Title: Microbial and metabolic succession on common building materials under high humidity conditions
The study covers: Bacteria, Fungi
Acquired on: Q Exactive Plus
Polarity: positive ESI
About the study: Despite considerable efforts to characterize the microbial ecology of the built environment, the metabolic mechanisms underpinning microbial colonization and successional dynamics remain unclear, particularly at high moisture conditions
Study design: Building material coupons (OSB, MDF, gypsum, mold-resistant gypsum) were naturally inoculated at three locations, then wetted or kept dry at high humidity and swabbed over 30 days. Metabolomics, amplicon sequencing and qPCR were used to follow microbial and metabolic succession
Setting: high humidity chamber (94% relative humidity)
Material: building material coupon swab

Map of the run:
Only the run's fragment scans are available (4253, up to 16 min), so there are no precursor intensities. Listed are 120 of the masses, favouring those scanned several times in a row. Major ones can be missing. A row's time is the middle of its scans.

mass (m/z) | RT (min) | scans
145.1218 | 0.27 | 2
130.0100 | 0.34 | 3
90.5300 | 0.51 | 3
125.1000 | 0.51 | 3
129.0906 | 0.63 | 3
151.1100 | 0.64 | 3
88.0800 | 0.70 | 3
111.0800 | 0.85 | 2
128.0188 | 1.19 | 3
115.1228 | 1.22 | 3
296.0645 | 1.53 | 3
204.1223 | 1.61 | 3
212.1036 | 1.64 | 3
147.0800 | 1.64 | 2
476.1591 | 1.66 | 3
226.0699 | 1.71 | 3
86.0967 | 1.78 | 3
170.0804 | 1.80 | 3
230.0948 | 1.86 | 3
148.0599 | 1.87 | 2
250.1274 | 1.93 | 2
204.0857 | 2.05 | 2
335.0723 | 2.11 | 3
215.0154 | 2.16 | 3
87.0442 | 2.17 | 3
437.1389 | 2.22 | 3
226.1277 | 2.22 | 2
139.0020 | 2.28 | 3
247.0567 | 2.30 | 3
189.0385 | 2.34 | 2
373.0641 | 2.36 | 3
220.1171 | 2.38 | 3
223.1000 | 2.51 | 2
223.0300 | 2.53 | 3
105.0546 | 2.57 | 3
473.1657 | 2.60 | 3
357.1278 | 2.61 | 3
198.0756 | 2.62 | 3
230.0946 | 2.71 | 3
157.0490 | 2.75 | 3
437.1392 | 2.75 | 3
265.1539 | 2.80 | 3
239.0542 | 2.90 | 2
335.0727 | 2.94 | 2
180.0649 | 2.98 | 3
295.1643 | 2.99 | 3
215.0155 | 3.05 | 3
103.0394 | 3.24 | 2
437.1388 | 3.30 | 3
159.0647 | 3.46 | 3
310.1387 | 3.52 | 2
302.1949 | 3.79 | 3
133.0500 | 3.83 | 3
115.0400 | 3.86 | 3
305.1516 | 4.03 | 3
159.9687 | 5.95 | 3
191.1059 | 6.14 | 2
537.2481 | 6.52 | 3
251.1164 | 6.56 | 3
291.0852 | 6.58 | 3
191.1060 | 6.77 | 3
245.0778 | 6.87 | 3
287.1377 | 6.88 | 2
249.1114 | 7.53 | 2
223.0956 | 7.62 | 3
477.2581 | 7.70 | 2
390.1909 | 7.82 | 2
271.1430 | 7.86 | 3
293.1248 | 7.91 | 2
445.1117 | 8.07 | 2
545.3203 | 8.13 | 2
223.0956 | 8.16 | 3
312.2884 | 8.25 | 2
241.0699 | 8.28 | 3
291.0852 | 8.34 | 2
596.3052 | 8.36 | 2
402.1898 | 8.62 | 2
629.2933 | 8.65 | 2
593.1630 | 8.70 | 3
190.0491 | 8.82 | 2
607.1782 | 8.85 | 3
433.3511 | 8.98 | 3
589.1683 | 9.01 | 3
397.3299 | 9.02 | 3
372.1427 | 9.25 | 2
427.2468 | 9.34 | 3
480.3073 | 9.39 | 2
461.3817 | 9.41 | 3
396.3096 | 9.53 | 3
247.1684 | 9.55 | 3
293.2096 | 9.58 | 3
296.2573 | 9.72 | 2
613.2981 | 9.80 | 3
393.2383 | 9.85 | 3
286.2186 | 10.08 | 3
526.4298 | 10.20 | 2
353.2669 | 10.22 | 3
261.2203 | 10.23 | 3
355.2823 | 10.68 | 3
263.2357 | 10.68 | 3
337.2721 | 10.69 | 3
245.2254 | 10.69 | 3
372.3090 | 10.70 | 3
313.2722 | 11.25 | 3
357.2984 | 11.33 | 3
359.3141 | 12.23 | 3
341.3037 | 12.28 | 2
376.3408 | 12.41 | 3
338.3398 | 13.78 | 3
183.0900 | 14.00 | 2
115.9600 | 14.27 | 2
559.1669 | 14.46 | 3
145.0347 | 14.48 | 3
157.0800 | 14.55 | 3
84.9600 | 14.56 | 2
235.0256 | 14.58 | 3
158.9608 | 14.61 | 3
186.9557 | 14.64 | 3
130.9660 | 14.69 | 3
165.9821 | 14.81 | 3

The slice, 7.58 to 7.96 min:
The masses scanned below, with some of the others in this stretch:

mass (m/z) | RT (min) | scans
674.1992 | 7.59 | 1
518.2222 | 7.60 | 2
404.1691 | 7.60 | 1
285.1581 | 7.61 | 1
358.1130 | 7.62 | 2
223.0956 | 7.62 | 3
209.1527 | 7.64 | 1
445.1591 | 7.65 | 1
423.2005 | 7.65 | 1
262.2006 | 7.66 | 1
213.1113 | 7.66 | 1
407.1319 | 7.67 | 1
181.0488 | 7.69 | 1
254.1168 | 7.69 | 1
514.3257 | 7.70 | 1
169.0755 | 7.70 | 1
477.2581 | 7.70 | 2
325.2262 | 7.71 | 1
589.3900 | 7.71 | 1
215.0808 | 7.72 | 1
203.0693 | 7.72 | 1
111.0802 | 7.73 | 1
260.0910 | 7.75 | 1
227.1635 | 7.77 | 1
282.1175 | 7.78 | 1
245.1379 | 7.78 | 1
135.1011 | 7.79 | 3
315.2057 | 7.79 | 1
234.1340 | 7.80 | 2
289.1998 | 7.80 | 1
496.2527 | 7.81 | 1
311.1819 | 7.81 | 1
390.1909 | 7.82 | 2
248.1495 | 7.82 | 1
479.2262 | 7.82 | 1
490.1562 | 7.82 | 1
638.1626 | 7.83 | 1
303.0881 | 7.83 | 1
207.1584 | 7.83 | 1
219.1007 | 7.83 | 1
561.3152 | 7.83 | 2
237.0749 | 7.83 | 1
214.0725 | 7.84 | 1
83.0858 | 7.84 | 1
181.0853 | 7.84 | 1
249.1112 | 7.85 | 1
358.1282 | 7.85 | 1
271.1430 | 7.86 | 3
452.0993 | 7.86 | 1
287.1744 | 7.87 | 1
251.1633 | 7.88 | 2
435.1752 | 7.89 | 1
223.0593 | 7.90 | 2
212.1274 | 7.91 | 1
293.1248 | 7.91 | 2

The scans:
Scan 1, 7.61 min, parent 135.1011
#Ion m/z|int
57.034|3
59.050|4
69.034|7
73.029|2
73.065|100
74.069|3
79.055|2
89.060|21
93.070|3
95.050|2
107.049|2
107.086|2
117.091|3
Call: Composition C6H15O3+; not identified further. Estimated probability 1.00. Class: Organooxygen compounds.
Fragment ions: 89.060 C4H9O2+ (C2H6O lost); 73.065 C4H9O+ (C2H6O2 lost); 69.034 C4H5O+

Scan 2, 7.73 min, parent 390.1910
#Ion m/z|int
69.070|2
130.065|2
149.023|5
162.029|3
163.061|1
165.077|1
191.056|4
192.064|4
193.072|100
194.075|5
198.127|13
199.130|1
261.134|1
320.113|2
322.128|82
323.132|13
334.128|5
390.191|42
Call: Putatively Roquefortine C (C22H23N5O2, [M+H]+): C(=C)C(C)(C)C12CC3C(O)=NC(=Cc4cnc[nH]4)C(=O)N3C1Nc1ccccc12 Isomers are not excluded.
Fragment ions: 390.191 C22H24N5O2+ precursor; 322.128 C17H16N5O2+ (*C12CC3C(O)=NC(=Cc4cnc[nH]4)C(=O)N3C1Nc1ccccc12); 320.113 C17H14N5O2+ (*C12CC3C(O)=NC(=Cc4cnc[nH]4)C(=O)N3C1Nc1ccccc12); 261.134 C13H17N4O2+; 198.127 C14H16N+; 193.072 C8H9N4O2+; 191.056 C8H7N4O2+; 165.077 C7H9N4O+; 163.061 C7H7N4O+; 162.029 C7H4N3O2+; 130.065 C9H8N+; 69.070 C5H9+ (*C(C)(C)C=C)

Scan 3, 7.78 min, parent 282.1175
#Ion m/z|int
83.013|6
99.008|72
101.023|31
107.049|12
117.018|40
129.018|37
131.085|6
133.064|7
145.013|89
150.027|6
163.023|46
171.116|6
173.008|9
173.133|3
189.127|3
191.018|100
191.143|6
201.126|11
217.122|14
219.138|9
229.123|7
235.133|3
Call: Ion C10H20NO8+, likely [M+NH4]+ of C10H16O8; structure open. Estimated probability 0.98. Class: Carboxylic acids and derivatives.
Fragment ions: 163.023 C5H7O6+; 145.013 C5H5O5+; 133.064 C9H9O+; 129.018 C5H5O4+; 117.018 C4H5O4+; 107.049 C7H7O+; 101.023 C4H5O3+; 99.008 C4H3O3+; 83.013 C4H3O2+

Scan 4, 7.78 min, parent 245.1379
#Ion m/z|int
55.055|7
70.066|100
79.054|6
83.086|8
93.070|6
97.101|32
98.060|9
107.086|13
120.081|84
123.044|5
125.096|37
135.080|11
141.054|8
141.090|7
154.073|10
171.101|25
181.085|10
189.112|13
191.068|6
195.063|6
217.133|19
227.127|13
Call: Small ions: 125.096 C8H13O+, 120.081 C8H10N+, 107.086 C8H11+, 98.060 C5H8NO+, 97.101 C7H13+, 93.070 C7H9+, 83.086 C6H11+, 79.054 C6H7+, 70.066 C4H8N+, 55.055 C4H7+. Possible markers: 120.081 (phenylalanine immonium), 70.066 (proline immonium).

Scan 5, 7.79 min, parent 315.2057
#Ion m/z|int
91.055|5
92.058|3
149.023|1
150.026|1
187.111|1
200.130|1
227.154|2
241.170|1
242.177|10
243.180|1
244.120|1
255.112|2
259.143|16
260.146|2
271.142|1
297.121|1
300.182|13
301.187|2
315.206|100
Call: Best ion formula, uncertain: C19H27N2O2+. Estimated probability 0.65.
Fragment ions: 315.206 C19H27N2O2+ precursor; 300.182 C18H24N2O2+•; 259.143 C15H19N2O2+ (C4H8 lost); 242.177 C16H22N2+•; 241.170 C16H21N2+ (C3H6O2 lost); 227.154 C15H19N2+ (C4H8O2 lost); 187.111 C13H15O+; 91.055 C7H7+

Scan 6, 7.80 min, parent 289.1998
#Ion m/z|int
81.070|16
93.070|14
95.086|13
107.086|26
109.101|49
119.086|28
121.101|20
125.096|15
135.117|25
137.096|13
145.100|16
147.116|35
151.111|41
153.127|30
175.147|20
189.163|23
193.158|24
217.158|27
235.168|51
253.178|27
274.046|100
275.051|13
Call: Ion C15H29O5+, likely [M+H]+ of C15H28O5; structure open. Estimated probability 0.92.
Fragment ions: 235.168 C15H23O2+ (3 H2O lost); 217.158 C15H21O+; 193.158 C13H21O+; 189.163 C14H21+; 175.147 C13H19+; 153.127 C10H17O+; 151.111 C10H15O+; 147.116 C11H15+; 145.100 C11H13+; 137.096 C9H13O+; 135.117 C10H15+; 125.096 C8H13O+; 121.101 C9H13+; 119.086 C9H11+; 109.101 C8H13+; 107.086 C8H11+; 95.086 C7H11+; 93.070 C7H9+; 81.070 C6H9+

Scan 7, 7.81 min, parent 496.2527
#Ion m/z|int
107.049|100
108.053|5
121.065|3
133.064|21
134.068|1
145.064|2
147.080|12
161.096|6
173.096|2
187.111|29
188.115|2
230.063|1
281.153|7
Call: [M+NH4]+ of C25H34O9; a weak lead is OCC1OC(OC(CCc2ccc(O)cc2)CC(O)CCc2ccc(O)cc2)C(O)C(O)C1O or something close to it. Estimated probability 0.52.
Fragment ions: 187.111 C13H15O+; 161.096 C11H13O+; 147.080 C10H11O+; 133.064 C9H9O+; 107.049 C7H7O+

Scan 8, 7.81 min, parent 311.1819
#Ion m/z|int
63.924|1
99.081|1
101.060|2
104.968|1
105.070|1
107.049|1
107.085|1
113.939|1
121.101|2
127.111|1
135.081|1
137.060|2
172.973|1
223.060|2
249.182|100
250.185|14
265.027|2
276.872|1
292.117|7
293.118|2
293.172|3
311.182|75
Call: Comes out with scan 6, and together they fit one molecule, C15H28O5, as [M+H]+ there and [M+Na]+ here. The ion is then C15H28NaO5+.
Possible structures for C15H28O5 [M+Na]+ (probability): 3-hydroxypentadecanedioic acid, O=C(O)CCCCCCCCCCCC(O)CC(=O)O, p=18%; none of these, p=82%
Fragment ions: 311.182 C15H28NaO5+ precursor; 249.182 C14H26NaO2+ (CH2O3 lost)

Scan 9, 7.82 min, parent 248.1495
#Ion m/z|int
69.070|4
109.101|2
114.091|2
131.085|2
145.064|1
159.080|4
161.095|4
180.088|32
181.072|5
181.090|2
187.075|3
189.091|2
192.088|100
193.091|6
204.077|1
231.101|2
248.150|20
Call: Neutral losses: C4H8 to 192.088, C5H8 to 180.088. Formula candidates: C12H26NS2+, score 0.18.

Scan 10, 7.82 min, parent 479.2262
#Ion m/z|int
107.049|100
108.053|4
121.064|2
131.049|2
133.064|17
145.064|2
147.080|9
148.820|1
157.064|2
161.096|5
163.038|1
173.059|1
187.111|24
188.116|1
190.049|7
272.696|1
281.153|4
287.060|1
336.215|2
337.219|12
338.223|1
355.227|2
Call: Comes out with scan 7, and together they fit one molecule, C25H34O9, as [M+NH4]+ there and [M+H]+ here. [M+H]+ of C25H34O9; a weak lead is OCC1OC(OC(CCc2ccc(O)cc2)CC(O)CCc2ccc(O)cc2)C(O)C(O)C1O or something close to it. Estimated probability 0.60.
Fragment ions: 281.153 C19H21O2+; 187.111 C13H15O+; 161.096 C11H13O+; 147.080 C10H11O+; 133.064 C9H9O+; 107.049 C7H7O+

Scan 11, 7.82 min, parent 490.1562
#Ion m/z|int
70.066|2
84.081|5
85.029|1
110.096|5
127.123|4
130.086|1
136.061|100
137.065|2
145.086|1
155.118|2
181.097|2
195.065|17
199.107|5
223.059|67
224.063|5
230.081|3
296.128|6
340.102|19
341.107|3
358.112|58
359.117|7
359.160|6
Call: Small ions: 136.061 C5H6N5+. Possible markers: 136.061 (protonated adenine). Formula candidates: C22H28N5O4S2+, score 0.08.

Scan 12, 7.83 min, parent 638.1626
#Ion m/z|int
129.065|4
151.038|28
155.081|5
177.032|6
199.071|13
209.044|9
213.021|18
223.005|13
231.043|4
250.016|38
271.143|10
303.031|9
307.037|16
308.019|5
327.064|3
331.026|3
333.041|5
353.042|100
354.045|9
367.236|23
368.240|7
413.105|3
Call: Formula candidates: C27H32N3O13S+, score 0.40.

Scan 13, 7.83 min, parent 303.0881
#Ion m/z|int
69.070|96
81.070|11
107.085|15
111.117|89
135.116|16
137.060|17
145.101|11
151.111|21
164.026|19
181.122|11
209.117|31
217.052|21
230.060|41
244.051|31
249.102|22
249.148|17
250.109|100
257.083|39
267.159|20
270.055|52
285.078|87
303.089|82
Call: Ion C16H16ClN2O2+, likely [M+H]+ of C16H15ClN2O2; structure open. Estimated probability 0.88.
Possible structures for C16H15ClN2O2 [M+H]+ (probability): 8-Chlororugulovasine A, CNC1Cc2c[nH]c3c(Cl)ccc(c23)C12C=C(C)C(=O)O2, p=48%; none of these, p=52%
Fragment ions: 303.089 C16H16ClN2O2+ precursor; 285.078 C16H14ClN2O+ (H2O lost); 270.055 C15H11ClN2O+•; 257.083 C15H14ClN2+ (CH2O2 lost); 250.109 C16H14N2O+•; 249.102 C16H13N2O+; 244.051 C14H11ClNO+ (C2H5NO lost); 230.060 C13H11ClN2+•; 217.052 C12H10ClN2+ (C4H6O2 lost); 164.026 C9H7ClN+; 145.101 C11H13+; 137.060 C8H9O2+; 107.085 C8H11+; 81.070 C6H9+; 69.070 C5H9+

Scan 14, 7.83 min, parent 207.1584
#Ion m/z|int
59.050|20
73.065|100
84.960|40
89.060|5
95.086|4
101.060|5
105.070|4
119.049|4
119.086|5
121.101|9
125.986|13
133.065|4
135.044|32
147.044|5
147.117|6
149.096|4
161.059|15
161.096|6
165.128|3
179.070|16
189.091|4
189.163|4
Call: Best ion formula, uncertain: C10H23O4+. Estimated probability 0.57.
Possible structures for C10H22O4 [M+H]+ (probability): COCC(C)OCC(C)OCC(C)O, p=19%; none of these, p=81%
Fragment ions: 121.101 C9H13+; 119.086 C9H11+; 105.070 C8H9+; 101.060 C5H9O2+; 95.086 C7H11+; 89.060 C4H9O2+; 73.065 C4H9O+; 59.050 C3H7O+

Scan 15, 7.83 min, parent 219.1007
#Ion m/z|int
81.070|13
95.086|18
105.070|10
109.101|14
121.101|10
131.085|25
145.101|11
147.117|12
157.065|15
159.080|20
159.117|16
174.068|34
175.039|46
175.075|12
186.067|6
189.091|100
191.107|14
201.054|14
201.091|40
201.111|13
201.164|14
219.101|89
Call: Composition C13H15O3+; not identified further. Estimated probability 1.00.
Fragment ions: 219.101 C13H15O3+ precursor; 201.091 C13H13O2+ (H2O lost); 191.107 C12H15O2+ (CO lost); 189.091 C12H13O2+ (CH2O lost); 175.075 C11H11O2+ (C2H4O lost); 175.039 C10H7O3+ (C3H8 lost); 174.068 C11H10O2+•; 159.080 C11H11O+ (C2H4O2 lost); 157.065 C11H9O+ (C2H6O2 lost); 147.117 C11H15+ (C2O3 lost); 145.101 C11H13+ (C2H2O3 lost); 131.085 C10H11+ (C3H4O3 lost); 121.101 C9H13+ (C4H2O3 lost); 105.070 C8H9+; 95.086 C7H11+; 81.070 C6H9+

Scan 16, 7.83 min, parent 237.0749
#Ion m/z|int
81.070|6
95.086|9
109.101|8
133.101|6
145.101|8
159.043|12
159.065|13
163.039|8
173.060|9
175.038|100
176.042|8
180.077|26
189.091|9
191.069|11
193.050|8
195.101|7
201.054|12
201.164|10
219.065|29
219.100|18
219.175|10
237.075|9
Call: Ion C12H13O5+, likely [M+H]+ of C12H12O5; structure open. Estimated probability 0.83.
Fragment ions: 237.075 C12H13O5+ precursor; 219.065 C12H11O4+ (H2O lost); 201.054 C12H9O3+ (2 H2O lost); 193.050 C10H9O4+ (C2H4O lost); 191.069 C11H11O3+ (CH2O2 lost); 180.077 C10H12O3+•; 175.038 C10H7O3+ (C2H6O2 lost); 173.060 C11H9O2+ (CH2O2 + H2O lost); 163.039 C9H7O3+ (C3H6O2 lost); 159.043 C10H7O2+ (C2H6O3 lost); 81.070 C6H9+

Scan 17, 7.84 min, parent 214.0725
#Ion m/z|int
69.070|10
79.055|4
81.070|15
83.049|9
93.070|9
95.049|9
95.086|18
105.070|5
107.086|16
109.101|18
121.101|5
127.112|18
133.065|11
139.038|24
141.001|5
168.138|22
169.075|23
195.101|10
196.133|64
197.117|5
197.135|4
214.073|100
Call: Small ions: 109.101 C8H13+, 107.086 C8H11+, 105.070 C8H9+, 95.086 C7H11+, 95.049 C6H7O+, 93.070 C7H9+, 83.049 C5H7O+, 81.070 C6H9+, 79.055 C6H7+, 69.070 C5H9+.

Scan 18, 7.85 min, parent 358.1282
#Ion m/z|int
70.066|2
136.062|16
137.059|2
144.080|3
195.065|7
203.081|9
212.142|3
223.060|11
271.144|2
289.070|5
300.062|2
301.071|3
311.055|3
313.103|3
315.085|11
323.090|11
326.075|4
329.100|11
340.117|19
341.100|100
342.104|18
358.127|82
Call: Ion C19H20NO6+, likely [M+H]+ of C19H19NO6; structure open.

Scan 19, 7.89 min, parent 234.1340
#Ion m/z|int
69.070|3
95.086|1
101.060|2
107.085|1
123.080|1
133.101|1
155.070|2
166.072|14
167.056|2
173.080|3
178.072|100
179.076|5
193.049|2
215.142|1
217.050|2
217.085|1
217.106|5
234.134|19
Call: Ion C11H16N5O+, likely [M+H]+ of C11H15N5O; structure open. Estimated probability 0.71.
Fragment ions: 234.134 C11H16N5O+ precursor; 178.072 C7H8N5O+ (C4H8 lost); 166.072 C6H8N5O+ (C5H8 lost)

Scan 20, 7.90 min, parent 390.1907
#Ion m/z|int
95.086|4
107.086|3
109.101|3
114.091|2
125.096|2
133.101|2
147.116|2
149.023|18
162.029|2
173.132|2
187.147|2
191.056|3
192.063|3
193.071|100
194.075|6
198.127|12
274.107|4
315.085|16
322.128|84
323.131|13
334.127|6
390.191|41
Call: Likely Roquefortine C, C=CC(C)(C)C12CC3C(O)=NC(=Cc4cnc[nH]4)C(=O)N3C1Nc1ccccc12 (C22H23N5O2, [M+H]+).

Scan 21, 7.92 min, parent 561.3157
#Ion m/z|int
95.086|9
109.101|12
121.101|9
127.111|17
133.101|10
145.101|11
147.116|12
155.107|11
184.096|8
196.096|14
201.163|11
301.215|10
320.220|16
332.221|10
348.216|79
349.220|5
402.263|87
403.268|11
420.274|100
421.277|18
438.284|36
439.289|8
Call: Small ions: 155.107 C9H15O2+, 147.116 C11H15+, 145.101 C11H13+, 133.101 C10H13+, 121.101 C9H13+, 109.101 C8H13+, 95.086 C7H11+. Formula candidates: C30H45N2O8+, score 0.24.

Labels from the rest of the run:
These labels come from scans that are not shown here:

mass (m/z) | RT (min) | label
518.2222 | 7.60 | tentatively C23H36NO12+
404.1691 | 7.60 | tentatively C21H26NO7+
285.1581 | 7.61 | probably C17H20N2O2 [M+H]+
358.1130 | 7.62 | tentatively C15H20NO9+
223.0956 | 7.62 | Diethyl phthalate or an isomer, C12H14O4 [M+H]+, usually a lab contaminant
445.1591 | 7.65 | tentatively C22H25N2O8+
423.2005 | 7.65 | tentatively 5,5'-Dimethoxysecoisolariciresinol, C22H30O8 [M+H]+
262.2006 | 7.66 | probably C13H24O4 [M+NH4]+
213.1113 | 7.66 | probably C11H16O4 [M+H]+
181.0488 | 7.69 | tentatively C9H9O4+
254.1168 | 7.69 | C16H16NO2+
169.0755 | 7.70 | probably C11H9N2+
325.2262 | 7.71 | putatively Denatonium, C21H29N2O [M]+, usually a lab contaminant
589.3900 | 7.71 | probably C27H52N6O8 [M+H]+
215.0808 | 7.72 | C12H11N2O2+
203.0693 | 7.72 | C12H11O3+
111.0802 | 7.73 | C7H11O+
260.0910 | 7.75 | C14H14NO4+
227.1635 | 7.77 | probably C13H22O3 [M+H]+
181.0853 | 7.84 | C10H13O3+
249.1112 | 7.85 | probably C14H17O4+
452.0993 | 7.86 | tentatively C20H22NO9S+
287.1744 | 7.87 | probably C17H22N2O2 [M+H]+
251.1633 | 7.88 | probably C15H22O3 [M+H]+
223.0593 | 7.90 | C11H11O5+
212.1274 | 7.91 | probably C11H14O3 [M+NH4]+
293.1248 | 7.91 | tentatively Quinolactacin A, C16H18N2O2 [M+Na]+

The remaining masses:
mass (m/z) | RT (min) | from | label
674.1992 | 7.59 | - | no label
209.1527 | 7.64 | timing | probably [M+H-2H2O]+ of the molecule that gives 262.2006 (C13H24O4)
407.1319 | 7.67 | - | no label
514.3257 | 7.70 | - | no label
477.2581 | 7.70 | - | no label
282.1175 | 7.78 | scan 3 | probably C10H16O8 [M+NH4]+
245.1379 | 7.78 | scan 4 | no label
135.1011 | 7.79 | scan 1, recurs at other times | C6H15O3+ (perhaps background, or a peak's tail)
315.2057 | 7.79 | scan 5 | tentatively C19H27N2O2+
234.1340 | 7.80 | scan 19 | probably C11H15N5O [M+H]+
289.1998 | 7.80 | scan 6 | probably C15H28O5 [M+H]+
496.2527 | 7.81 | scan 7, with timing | probably [M+NH4]+ of the molecule that gives 479.2262 (C25H34O9)
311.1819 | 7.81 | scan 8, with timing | probably [M+Na]+ of the molecule that gives 289.1998 (C15H28O5)
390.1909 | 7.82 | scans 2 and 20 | putatively Roquefortine C, C22H23N5O2 [M+H]+
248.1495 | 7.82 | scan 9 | no label
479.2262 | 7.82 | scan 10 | tentatively OCC1OC(OC(CCc2ccc(O)cc2)CC(O)CCc2ccc(O)cc2)C(O)C(O)C1O or an isomer, C25H34O9 [M+H]+
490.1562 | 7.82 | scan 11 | no label
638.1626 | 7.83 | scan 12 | no label
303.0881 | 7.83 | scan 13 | probably C16H15ClN2O2 [M+H]+
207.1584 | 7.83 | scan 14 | tentatively C10H23O4+
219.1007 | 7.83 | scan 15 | C13H15O3+
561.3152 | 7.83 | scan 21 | no label
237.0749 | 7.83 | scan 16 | probably C12H12O5 [M+H]+
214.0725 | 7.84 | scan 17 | no label
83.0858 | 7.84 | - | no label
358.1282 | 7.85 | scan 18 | probably C19H19NO6 [M+H]+
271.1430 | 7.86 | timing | probably [M+H]+ of the molecule that gives 293.1248 (tentatively Quinolactacin A)
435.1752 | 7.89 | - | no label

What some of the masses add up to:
- At 7.66 min, 2 masses probably come from one molecule, C13H24O4: 262.2006 [M+NH4]+ and 209.1527 [M+H-2H2O]+.
- At 7.80 min, 2 masses probably come from one molecule, C15H28O5: 289.1998 [M+H]+ and 311.1819 [M+Na]+.
- At 7.82 min, 2 masses probably come from one molecule, tentatively OCC1OC(OC(CCc2ccc(O)cc2)CC(O)CCc2ccc(O)cc2)C(O)C(O)C1O or an isomer (C25H34O9): 479.2262 [M+H]+ and 496.2527 [M+NH4]+.
- At 7.91 min, 2 masses probably come from one molecule, tentatively Quinolactacin A (C16H18N2O2): 293.1248 [M+Na]+ and 271.1430 [M+H]+.